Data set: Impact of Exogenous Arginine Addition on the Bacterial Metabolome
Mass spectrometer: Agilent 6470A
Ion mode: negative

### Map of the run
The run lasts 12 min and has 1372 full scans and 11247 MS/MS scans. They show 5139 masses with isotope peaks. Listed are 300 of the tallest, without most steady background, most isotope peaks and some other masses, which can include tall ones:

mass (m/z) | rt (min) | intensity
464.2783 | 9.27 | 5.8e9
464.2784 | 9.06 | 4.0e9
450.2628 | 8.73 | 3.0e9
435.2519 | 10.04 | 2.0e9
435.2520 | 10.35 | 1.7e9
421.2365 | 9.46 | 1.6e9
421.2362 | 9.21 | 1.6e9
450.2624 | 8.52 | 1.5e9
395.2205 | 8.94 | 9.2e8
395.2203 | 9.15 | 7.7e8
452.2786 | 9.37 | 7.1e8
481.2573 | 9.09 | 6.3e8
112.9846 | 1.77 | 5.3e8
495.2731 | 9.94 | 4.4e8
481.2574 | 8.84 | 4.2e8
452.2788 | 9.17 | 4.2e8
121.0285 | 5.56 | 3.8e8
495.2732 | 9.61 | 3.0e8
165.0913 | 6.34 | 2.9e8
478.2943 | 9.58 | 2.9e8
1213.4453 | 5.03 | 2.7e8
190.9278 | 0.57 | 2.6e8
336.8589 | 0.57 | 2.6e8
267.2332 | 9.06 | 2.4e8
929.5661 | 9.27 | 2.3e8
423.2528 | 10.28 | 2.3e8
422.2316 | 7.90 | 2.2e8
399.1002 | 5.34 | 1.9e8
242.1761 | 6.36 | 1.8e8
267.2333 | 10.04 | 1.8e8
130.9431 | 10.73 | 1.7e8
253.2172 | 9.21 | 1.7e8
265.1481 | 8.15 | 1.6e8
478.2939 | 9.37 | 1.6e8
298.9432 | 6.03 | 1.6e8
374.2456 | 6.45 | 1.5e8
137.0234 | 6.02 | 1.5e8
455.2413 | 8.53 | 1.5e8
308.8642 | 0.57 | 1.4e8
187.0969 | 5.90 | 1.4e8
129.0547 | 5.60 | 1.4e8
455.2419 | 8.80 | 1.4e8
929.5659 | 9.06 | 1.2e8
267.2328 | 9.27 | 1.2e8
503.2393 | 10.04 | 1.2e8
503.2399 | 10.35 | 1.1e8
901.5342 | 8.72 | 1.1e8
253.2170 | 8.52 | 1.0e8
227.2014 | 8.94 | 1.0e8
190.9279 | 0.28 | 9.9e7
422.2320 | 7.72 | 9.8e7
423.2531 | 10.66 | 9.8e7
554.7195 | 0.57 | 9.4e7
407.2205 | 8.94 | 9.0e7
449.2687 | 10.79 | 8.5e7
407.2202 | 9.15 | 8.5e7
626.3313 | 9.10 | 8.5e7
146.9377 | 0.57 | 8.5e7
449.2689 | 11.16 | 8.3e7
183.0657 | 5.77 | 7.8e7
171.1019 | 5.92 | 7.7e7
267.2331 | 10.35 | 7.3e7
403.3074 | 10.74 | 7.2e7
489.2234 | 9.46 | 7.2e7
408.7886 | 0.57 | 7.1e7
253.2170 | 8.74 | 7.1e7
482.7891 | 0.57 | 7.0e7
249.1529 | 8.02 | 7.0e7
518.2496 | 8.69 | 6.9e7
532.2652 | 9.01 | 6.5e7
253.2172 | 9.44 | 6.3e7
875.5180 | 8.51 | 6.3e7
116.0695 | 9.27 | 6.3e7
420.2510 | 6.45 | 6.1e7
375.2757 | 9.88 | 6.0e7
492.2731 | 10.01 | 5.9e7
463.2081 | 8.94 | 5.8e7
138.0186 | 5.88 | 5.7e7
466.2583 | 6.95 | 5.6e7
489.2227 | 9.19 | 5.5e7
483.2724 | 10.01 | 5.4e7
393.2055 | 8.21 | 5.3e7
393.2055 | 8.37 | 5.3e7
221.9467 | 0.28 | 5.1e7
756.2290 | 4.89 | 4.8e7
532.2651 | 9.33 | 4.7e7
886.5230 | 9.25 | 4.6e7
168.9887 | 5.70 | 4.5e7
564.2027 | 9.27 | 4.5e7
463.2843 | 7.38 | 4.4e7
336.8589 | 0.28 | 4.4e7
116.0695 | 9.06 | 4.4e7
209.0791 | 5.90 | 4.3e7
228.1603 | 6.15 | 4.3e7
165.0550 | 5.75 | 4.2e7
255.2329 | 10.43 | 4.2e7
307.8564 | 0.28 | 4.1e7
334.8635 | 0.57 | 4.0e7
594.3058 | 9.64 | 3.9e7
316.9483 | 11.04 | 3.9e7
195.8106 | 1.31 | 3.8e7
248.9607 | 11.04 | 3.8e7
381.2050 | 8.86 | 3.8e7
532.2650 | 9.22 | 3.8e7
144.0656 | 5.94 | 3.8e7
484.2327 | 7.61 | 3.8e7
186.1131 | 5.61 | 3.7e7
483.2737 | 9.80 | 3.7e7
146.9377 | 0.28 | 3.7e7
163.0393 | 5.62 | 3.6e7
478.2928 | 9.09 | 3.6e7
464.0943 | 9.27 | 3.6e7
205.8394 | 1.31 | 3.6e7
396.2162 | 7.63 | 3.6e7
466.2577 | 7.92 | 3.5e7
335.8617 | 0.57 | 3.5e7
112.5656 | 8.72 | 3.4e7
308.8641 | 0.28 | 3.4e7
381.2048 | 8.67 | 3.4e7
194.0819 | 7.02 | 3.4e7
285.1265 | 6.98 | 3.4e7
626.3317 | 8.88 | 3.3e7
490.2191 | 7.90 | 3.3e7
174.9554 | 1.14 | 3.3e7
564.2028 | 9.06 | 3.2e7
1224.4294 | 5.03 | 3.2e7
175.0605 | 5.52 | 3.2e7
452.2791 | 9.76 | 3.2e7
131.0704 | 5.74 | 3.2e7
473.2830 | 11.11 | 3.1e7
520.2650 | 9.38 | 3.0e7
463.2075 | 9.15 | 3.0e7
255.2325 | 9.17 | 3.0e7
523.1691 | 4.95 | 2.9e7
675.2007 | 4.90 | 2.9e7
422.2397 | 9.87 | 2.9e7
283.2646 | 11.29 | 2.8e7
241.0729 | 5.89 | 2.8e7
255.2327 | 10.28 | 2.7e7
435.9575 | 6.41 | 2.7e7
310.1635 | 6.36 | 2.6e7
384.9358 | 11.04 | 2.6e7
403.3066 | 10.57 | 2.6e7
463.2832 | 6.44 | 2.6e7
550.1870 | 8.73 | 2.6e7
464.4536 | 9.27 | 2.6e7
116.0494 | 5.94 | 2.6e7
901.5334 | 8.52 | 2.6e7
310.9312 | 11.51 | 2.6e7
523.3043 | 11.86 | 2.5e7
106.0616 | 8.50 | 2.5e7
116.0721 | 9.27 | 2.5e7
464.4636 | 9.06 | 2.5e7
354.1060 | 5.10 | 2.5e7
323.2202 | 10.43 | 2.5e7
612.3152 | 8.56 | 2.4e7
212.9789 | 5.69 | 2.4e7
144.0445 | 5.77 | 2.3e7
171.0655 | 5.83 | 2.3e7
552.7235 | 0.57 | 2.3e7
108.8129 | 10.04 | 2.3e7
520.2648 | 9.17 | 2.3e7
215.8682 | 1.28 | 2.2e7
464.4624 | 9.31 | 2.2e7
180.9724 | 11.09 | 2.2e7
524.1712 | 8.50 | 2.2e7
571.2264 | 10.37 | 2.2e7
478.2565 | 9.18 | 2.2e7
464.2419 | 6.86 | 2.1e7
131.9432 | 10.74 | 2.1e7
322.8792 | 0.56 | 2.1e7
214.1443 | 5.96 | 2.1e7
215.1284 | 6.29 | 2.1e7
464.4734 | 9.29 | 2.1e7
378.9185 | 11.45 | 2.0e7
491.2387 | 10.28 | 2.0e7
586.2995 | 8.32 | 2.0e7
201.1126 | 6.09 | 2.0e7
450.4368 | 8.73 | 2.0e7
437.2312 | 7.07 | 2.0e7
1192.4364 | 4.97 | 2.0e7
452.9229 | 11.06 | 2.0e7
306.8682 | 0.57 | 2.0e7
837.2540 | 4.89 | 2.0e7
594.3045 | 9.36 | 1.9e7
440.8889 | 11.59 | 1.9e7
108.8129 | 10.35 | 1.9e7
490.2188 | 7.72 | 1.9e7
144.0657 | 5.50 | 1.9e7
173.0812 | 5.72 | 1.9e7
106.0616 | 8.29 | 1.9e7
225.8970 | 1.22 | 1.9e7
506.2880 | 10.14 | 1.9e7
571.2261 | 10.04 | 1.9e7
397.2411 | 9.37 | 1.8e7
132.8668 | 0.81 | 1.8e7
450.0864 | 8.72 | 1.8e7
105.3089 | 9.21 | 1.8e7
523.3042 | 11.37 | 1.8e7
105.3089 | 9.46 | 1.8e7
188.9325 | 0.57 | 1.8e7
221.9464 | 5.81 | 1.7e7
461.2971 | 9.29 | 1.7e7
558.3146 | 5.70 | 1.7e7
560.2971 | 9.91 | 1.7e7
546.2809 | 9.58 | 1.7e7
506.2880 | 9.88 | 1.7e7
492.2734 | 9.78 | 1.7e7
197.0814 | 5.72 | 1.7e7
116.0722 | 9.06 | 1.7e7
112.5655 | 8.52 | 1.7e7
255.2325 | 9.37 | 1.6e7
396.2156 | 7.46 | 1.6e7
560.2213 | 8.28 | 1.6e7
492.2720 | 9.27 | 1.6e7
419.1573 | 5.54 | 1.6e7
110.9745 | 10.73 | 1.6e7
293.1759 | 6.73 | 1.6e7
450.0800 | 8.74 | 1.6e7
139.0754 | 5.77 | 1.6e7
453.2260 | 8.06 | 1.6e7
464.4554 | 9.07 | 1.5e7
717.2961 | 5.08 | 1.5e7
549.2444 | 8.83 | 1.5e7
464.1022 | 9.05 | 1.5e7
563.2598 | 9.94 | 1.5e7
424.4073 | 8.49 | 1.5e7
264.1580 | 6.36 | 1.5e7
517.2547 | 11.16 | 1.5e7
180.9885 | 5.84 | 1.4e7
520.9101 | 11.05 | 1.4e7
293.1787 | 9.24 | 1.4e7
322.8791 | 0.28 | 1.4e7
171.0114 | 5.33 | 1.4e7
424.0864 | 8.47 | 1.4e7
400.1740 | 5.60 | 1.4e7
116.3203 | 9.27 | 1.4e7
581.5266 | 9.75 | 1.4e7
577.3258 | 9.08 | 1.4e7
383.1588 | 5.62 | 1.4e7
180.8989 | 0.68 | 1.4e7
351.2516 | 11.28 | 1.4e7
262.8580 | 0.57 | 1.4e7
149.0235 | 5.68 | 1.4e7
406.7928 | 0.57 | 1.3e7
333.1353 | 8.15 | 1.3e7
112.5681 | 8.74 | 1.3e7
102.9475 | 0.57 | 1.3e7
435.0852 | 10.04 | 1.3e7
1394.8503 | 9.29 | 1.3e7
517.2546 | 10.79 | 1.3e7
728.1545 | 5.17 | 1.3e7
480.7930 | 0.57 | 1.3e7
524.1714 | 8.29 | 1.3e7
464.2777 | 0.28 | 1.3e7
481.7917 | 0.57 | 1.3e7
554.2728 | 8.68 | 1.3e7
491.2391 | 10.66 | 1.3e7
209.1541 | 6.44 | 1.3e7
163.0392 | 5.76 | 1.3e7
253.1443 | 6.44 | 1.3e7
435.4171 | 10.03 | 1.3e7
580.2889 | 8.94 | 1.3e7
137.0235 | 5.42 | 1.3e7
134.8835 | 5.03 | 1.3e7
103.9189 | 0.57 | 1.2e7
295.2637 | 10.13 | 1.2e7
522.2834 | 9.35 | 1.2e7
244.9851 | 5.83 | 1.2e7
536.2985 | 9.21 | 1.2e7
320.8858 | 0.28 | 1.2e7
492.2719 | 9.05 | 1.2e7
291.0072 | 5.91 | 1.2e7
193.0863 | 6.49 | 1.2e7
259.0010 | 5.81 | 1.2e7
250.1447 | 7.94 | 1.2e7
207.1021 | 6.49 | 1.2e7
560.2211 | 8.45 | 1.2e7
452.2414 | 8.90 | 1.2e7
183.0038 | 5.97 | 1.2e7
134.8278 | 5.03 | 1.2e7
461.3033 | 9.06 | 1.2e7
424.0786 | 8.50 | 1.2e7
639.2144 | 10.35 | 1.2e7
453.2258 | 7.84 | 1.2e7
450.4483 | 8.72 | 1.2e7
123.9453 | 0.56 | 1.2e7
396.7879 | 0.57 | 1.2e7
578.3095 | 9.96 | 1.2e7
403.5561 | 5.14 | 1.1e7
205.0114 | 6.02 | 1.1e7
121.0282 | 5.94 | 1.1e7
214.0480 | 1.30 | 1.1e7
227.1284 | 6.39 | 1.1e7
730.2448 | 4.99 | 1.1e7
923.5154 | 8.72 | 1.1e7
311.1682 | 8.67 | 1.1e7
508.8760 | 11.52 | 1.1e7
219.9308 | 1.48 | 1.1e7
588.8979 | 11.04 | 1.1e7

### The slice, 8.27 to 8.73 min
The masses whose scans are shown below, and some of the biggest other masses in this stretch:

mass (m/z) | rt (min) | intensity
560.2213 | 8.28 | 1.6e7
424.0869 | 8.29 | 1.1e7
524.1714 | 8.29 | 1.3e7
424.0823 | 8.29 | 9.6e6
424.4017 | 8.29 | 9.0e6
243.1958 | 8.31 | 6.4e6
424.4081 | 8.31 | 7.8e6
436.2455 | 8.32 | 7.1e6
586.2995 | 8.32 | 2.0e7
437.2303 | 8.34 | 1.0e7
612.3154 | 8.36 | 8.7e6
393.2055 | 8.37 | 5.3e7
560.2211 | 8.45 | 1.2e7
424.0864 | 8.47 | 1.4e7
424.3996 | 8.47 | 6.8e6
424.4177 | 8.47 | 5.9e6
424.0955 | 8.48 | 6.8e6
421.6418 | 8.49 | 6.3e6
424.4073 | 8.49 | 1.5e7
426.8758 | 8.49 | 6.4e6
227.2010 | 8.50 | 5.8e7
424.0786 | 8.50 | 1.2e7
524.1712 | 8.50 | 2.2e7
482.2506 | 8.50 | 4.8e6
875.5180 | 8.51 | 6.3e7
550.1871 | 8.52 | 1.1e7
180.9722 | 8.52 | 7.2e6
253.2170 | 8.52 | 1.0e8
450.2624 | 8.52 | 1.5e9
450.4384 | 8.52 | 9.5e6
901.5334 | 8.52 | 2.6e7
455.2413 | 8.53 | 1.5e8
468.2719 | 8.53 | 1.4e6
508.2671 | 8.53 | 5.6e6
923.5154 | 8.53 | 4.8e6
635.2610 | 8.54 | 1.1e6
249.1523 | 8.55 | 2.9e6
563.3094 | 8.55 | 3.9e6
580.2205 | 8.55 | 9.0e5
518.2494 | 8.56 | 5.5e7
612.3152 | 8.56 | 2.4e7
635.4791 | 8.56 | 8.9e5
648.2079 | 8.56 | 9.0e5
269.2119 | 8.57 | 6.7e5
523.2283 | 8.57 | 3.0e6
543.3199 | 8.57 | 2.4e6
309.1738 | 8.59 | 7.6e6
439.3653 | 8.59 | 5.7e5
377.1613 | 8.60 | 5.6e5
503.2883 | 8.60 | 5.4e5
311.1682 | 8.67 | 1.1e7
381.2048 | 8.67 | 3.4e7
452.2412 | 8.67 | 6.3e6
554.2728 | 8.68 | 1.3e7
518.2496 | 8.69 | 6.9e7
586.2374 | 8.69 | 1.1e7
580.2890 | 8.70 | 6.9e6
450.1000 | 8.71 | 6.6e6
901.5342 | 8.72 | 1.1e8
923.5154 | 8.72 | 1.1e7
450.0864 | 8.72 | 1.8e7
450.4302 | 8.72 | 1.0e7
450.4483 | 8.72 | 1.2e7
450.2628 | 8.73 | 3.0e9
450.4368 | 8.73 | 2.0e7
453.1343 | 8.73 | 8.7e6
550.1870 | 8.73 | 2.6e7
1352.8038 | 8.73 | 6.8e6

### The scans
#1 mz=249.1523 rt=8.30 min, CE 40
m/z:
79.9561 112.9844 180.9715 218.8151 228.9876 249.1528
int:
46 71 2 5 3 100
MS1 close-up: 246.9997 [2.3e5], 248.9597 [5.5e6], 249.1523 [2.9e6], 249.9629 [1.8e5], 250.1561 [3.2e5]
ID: Composition C12H25O3S-; not identified further. The spectrum may be mixed.

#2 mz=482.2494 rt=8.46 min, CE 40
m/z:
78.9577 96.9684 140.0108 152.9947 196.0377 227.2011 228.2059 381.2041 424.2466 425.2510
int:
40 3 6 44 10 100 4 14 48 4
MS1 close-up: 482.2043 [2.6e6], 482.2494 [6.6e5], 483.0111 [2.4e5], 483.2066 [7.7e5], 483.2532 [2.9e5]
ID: Ion formula probably C21H41NO9P-. Class: Glycerophospholipids. The spectrum may be mixed.
Peak assignments: 424.2466 C19H39NO7P- | 381.2041 C17H34O7P- | 227.2011 C14H27O2- | 196.0377 C5H11NO5P- | 152.9947 C3H6O5P- | 140.0108 C2H7NO4P- | 78.9577 O3P-

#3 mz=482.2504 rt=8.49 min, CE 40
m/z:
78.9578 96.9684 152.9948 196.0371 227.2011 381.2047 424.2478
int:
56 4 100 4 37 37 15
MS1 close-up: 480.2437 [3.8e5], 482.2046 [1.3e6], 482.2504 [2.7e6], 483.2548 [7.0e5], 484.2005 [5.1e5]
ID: Likely formula C21H42NO9P ([M-H]-, ion C21H41NO9P-). Class: Glycerophospholipids.
Possible structures for C21H42NO9P [M-H]- (probability): CCCCCCCCCCCCCC(=O)OCC(O)COP(=O)(O)OCCNCC(=O)O (in silico), p=12% | CCCCCCCCCCCCCC(=O)OCC(O)COP(=O)(O)OC(C)C(N)C(=O)O, p=4% | none of these, p=84%
Peak assignments: 381.2047 C20H32NO4P-• | 227.2011 C14H27O2- | 152.9948 C3H6O5P- | 78.9578 O3P-

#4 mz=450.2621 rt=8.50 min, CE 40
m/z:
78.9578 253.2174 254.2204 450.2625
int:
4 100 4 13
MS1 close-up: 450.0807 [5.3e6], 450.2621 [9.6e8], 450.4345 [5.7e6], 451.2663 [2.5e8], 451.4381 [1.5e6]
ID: Lipid: LPE 16:1 (C21H42NO7P, [M-H]-).
Peak assignments: 450.2625 precursor | 78.9578 O3P-

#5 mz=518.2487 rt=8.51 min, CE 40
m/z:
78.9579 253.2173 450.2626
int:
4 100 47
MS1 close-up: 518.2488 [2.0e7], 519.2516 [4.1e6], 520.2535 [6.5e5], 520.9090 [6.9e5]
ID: Ion formula probably C22H42NNaO9P-. Another ion of the same compound would help confirm this.

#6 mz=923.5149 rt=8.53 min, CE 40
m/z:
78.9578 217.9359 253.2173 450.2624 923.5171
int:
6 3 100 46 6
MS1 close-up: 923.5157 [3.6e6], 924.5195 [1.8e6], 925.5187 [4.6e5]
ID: Comes out with scan 4, and together they fit one molecule, C21H42NO7P, as [M-H]- there and [2M+Na-2H]- here. So this ion is probably C42H82N2NaO14P2-.

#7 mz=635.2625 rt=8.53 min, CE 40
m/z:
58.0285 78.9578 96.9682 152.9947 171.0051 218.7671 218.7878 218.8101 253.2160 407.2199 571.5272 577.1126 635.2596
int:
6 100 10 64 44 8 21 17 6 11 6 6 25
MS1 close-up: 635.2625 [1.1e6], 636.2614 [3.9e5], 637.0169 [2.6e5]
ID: Formula candidates: C32H44O11P- 0.69. Top candidate: [M-H]- of C32H45O11P. If C32H44O11P-: fragments: 253.2160 C16H29O2-, 171.0051 C3H8O6P-, 152.9947 C3H6O5P-, 96.9682 H2O4P-, 78.9578 O3P-.

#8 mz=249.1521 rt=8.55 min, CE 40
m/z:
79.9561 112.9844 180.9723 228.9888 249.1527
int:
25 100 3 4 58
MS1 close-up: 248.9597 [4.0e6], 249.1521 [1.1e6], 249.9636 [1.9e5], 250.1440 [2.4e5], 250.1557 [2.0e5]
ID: Composition C12H25O3S-; not identified further. Much of the strong signal is not assigned to this ion. The spectrum may be mixed.

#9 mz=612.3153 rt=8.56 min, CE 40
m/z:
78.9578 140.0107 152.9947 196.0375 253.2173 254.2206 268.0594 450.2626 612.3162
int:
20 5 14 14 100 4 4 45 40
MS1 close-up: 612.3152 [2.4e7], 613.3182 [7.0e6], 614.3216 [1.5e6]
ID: Ion formula probably C27H51NO12P-. Another ion of the same compound would help confirm this.

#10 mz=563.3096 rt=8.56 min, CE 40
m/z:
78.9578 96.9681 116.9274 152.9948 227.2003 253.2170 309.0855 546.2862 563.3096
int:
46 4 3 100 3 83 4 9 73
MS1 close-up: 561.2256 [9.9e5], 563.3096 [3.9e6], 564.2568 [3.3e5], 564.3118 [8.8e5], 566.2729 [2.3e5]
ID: Formula candidates: C25H49N4O6P2- 0.57. Top candidate: [M-H]- of C25H50N4O6P2. If C25H49N4O6P2-: fragment formulas: 546.2862 C25H46N3O6P2-, 253.2170 C16H29O2-, 78.9578 O3P-.

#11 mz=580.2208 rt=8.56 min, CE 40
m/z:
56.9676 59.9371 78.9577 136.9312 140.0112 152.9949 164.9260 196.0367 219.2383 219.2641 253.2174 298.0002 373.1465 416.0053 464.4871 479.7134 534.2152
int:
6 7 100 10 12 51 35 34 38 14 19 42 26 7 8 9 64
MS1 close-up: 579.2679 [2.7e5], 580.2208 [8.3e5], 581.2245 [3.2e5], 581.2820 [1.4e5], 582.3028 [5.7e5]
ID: Formula candidates: C30H35N3O7P- 0.32.

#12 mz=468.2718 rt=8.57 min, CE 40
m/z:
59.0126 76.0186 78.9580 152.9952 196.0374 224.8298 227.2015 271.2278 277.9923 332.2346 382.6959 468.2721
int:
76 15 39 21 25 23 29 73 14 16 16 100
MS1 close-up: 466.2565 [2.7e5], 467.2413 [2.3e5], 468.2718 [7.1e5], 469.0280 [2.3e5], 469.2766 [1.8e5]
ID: A weak lead: LPE 16:0;O, C21H44NO8P, [M-H]-.
Peak assignments: 468.2721 precursor | 332.2346 C17H35NO3P- | 271.2278 C19H29N-• | 227.2015 C14H27O2- | 196.0374 C5H11NO5P- | 152.9952 C3H6O5P- | 78.9580 O3P- | 59.0126 C2H3O2-

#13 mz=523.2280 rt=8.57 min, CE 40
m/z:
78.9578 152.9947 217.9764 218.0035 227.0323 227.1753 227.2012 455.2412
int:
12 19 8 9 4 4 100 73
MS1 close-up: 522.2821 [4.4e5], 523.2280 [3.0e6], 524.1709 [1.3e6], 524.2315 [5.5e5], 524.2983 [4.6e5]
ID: A weak lead: LPG 14:0, C20H41O9P, [M-H+HCOONa]-. Another ion of the same compound would help confirm this.
Peak assignments: 455.2412 C20H40O9P- | 227.2012 C14H27O2- | 78.9578 O3P-

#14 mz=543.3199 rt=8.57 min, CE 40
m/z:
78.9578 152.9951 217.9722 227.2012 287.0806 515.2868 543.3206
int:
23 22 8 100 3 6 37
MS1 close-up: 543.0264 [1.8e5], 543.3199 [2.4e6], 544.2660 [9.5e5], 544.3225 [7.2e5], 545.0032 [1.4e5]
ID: Formula candidates: C27H48N2O7P- 0.61. Top candidate: [M-H]- of C27H49N2O7P. If C27H48N2O7P-: peaks explained: 515.2868 C25H44N2O7P-, 227.2012 C14H27O2-, 152.9951 C3H6O5P-, 78.9578 O3P-.

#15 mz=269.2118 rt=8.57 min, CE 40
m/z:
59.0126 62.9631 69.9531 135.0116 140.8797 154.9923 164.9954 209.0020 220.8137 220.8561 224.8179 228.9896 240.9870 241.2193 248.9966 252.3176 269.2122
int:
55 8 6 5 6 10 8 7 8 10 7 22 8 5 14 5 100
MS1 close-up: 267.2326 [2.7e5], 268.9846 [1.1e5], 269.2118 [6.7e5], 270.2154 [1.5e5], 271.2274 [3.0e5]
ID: Ion formula probably C16H29O3-. Possibly formed in the source.

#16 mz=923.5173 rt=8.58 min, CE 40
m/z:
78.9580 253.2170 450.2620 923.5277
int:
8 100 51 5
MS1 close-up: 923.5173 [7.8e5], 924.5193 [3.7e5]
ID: Comes out with scan 4, and the two masses fit one molecule, C21H42NO7P, as [M-H]- there and [2M+Na-2H]- here. That would make the ion C42H82N2NaO14P2-.
Peak assignments: 253.2170 C16H29O2- | 78.9580 O3P-

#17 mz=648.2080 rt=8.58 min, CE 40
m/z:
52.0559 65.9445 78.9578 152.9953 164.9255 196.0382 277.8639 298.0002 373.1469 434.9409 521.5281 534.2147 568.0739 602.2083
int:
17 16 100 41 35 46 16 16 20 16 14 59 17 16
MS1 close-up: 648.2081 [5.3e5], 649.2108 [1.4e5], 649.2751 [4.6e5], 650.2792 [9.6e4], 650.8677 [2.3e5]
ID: Formula candidates: C27H39NO15P- 0.27.

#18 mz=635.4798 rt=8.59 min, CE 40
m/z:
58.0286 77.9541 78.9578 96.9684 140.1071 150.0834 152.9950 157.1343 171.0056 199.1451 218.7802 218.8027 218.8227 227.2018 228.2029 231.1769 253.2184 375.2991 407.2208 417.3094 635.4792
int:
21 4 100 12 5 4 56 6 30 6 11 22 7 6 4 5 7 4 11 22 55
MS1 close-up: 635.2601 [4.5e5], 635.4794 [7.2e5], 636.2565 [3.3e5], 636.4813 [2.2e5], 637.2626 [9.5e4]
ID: Unknown.

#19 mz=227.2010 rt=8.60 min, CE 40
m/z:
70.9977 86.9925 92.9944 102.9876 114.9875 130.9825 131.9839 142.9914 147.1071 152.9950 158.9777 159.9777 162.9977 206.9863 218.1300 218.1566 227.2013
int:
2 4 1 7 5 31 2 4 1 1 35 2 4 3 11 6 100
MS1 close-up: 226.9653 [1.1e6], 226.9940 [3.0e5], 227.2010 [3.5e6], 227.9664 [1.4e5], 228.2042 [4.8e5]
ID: Ion formula probably C14H27O2-. This scan alone may not settle the call.

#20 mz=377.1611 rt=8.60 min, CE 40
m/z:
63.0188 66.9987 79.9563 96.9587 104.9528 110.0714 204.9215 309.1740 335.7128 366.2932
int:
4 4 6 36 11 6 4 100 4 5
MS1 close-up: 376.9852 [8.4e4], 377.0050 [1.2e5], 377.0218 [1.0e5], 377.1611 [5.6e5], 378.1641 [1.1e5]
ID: Likely C12-ae1s (tentative), CCCCCCCCCCCCOCCOS(=O)(=O)O or a close isomer (C14H30O5S, [M-H+HCOONa]-). Class: Organic sulfuric acids and derivatives. Another ion of the same compound would help confirm this.
Peak assignments: 309.1740 C14H29O5S- | 96.9587 HO4S-

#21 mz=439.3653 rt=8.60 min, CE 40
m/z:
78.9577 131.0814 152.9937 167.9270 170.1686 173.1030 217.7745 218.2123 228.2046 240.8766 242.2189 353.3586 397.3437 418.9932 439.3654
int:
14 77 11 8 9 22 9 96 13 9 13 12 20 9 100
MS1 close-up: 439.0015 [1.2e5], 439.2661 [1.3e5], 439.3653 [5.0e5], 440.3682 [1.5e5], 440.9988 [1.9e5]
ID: Tentatively CCCCCCCCCCCCCCCCCC(=O)NC(CCCN=C(N)N)C(=O)O or a related isomer (C24H48N4O3, [M-H]-).
Peak assignments: 439.3654 precursor | 218.2123 C12H28NO2- | 173.1030 C6H13N4O2- | 131.0814 C5H11N2O2-

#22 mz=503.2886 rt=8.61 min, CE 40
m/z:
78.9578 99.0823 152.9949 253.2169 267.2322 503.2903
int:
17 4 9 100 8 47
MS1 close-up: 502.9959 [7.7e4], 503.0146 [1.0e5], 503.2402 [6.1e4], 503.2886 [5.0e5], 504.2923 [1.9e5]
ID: Formula candidates: C22H49O8P2- 0.17.

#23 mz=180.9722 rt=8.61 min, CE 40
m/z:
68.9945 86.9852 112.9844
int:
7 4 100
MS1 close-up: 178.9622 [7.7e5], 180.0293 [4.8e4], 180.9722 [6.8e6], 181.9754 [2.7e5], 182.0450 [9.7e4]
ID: Reads as inorganic or metal-containing ion.

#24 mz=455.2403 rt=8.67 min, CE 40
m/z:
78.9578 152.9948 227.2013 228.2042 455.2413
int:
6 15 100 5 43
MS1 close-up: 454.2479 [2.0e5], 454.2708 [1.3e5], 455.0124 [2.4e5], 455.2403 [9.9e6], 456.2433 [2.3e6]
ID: Lipid: LPG 14:0 (C20H41O9P, [M-H]-). The spectrum gives chain length, not branching or attachment site.
Peak assignments: 455.2413 precursor | 227.2013 C14H27O2- | 152.9948 C3H6O5P- | 78.9578 O3P-

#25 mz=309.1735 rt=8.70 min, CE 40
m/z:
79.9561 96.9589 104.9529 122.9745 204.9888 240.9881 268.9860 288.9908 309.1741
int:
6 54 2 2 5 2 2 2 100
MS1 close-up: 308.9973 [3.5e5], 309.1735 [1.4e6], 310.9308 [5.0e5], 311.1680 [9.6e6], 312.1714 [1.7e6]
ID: Appears at about the same time as scan 20, and together they fit one molecule, C14H30O5S, as [M-H+HCOONa]- there and [M-H]- here. The ion is then C14H29O5S-.
Peak assignments: 309.1741 precursor | 122.9745 C2H3O4S- | 96.9589 HO4S-

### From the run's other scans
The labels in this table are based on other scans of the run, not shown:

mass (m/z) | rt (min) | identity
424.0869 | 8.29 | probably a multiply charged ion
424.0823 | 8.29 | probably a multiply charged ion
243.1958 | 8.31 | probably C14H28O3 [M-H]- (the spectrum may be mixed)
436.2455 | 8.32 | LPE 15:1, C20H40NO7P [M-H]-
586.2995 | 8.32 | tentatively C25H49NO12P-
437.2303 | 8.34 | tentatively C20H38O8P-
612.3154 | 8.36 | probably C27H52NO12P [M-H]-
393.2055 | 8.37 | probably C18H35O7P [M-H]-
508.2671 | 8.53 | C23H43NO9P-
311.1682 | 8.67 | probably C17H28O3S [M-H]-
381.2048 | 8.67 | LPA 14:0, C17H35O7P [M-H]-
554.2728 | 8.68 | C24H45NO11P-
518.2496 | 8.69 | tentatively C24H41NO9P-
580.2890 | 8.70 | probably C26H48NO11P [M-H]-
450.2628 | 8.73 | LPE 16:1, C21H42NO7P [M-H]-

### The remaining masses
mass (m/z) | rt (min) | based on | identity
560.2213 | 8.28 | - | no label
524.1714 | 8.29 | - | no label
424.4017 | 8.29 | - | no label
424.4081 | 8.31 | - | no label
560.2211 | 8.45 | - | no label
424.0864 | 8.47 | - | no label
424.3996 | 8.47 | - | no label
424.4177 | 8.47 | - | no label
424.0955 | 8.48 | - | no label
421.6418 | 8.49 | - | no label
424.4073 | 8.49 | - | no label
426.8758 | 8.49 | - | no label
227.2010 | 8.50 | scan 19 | tentatively C14H27O2-
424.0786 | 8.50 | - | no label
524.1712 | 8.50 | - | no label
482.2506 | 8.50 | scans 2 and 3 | probably C21H42NO9P [M-H]-
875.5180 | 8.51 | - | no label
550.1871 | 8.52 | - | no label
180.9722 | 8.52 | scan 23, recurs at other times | probably an inorganic or metal-containing ion (perhaps background, or a peak's tail)
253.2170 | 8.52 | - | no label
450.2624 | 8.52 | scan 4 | LPE 16:1, C21H42NO7P [M-H]-
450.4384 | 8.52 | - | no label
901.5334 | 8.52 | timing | probably [2M-H]- of the molecule that gives 450.2624 (LPE 16:1)
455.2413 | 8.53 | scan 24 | LPG 14:0, C20H41O9P [M-H]-
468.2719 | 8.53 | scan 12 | tentatively LPE 16:0;O, C21H44NO8P [M-H]-
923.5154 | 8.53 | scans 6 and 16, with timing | probably [2M+Na-2H]- of the molecule that gives 450.2624 (LPE 16:1)
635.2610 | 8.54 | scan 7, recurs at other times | no label (perhaps background, or a peak's tail)
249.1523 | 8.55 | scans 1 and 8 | probably C12H25O3S- (the spectrum may be mixed)
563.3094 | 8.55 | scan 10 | no label
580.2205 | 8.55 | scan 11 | no label
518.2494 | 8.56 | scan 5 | tentatively C22H42NNaO9P-
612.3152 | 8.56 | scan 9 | tentatively C27H51NO12P-
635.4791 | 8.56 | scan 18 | no label
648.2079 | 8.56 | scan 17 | no label
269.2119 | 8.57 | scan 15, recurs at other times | tentatively C16H29O3- (perhaps background, or a peak's tail)
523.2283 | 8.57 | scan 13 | tentatively LPG 14:0, C20H41O9P [M-H+HCOONa]-
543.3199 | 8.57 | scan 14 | no label
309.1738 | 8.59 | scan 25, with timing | probably [M-H]- of the molecule that gives 377.1613 (likely C12-ae1s (tentative) or an isomer), usually a lab contaminant
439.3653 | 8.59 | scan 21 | tentatively CCCCCCCCCCCCCCCCCC(=O)NC(CCCN=C(N)N)C(=O)O or an isomer, C24H48N4O3 [M-H]-
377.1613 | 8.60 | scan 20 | likely C12-ae1s (tentative) or an isomer, C14H30O5S [M-H+HCOONa]-, usually a lab contaminant
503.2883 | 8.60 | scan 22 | no label
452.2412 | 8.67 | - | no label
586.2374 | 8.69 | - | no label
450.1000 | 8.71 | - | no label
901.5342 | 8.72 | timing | probably [2M-H]- of the molecule that gives 450.2628 (LPE 16:1)
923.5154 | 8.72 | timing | probably [2M+Na-2H]- of the molecule that gives 450.2628 (LPE 16:1)
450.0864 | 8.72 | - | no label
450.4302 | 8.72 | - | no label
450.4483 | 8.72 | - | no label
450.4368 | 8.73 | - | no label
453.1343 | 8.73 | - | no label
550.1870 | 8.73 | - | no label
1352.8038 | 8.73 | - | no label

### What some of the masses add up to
- At 8.52 min, 3 masses probably come from one molecule, LPE 16:1 (C21H42NO7P): 450.2624 [M-H]-, 901.5334 [2M-H]- and 923.5154 [2M+Na-2H]-.
- At 8.60 min, 2 masses probably come from one molecule, likely C12-ae1s (tentative) or an isomer (C14H30O5S), usually a lab contaminant: 377.1613 [M-H+HCOONa]- and 309.1738 [M-H]-.
- At 8.73 min, 3 masses probably come from one molecule, LPE 16:1 (C21H42NO7P): 450.2628 [M-H]-, 901.5342 [2M-H]- and 923.5154 [2M+Na-2H]-.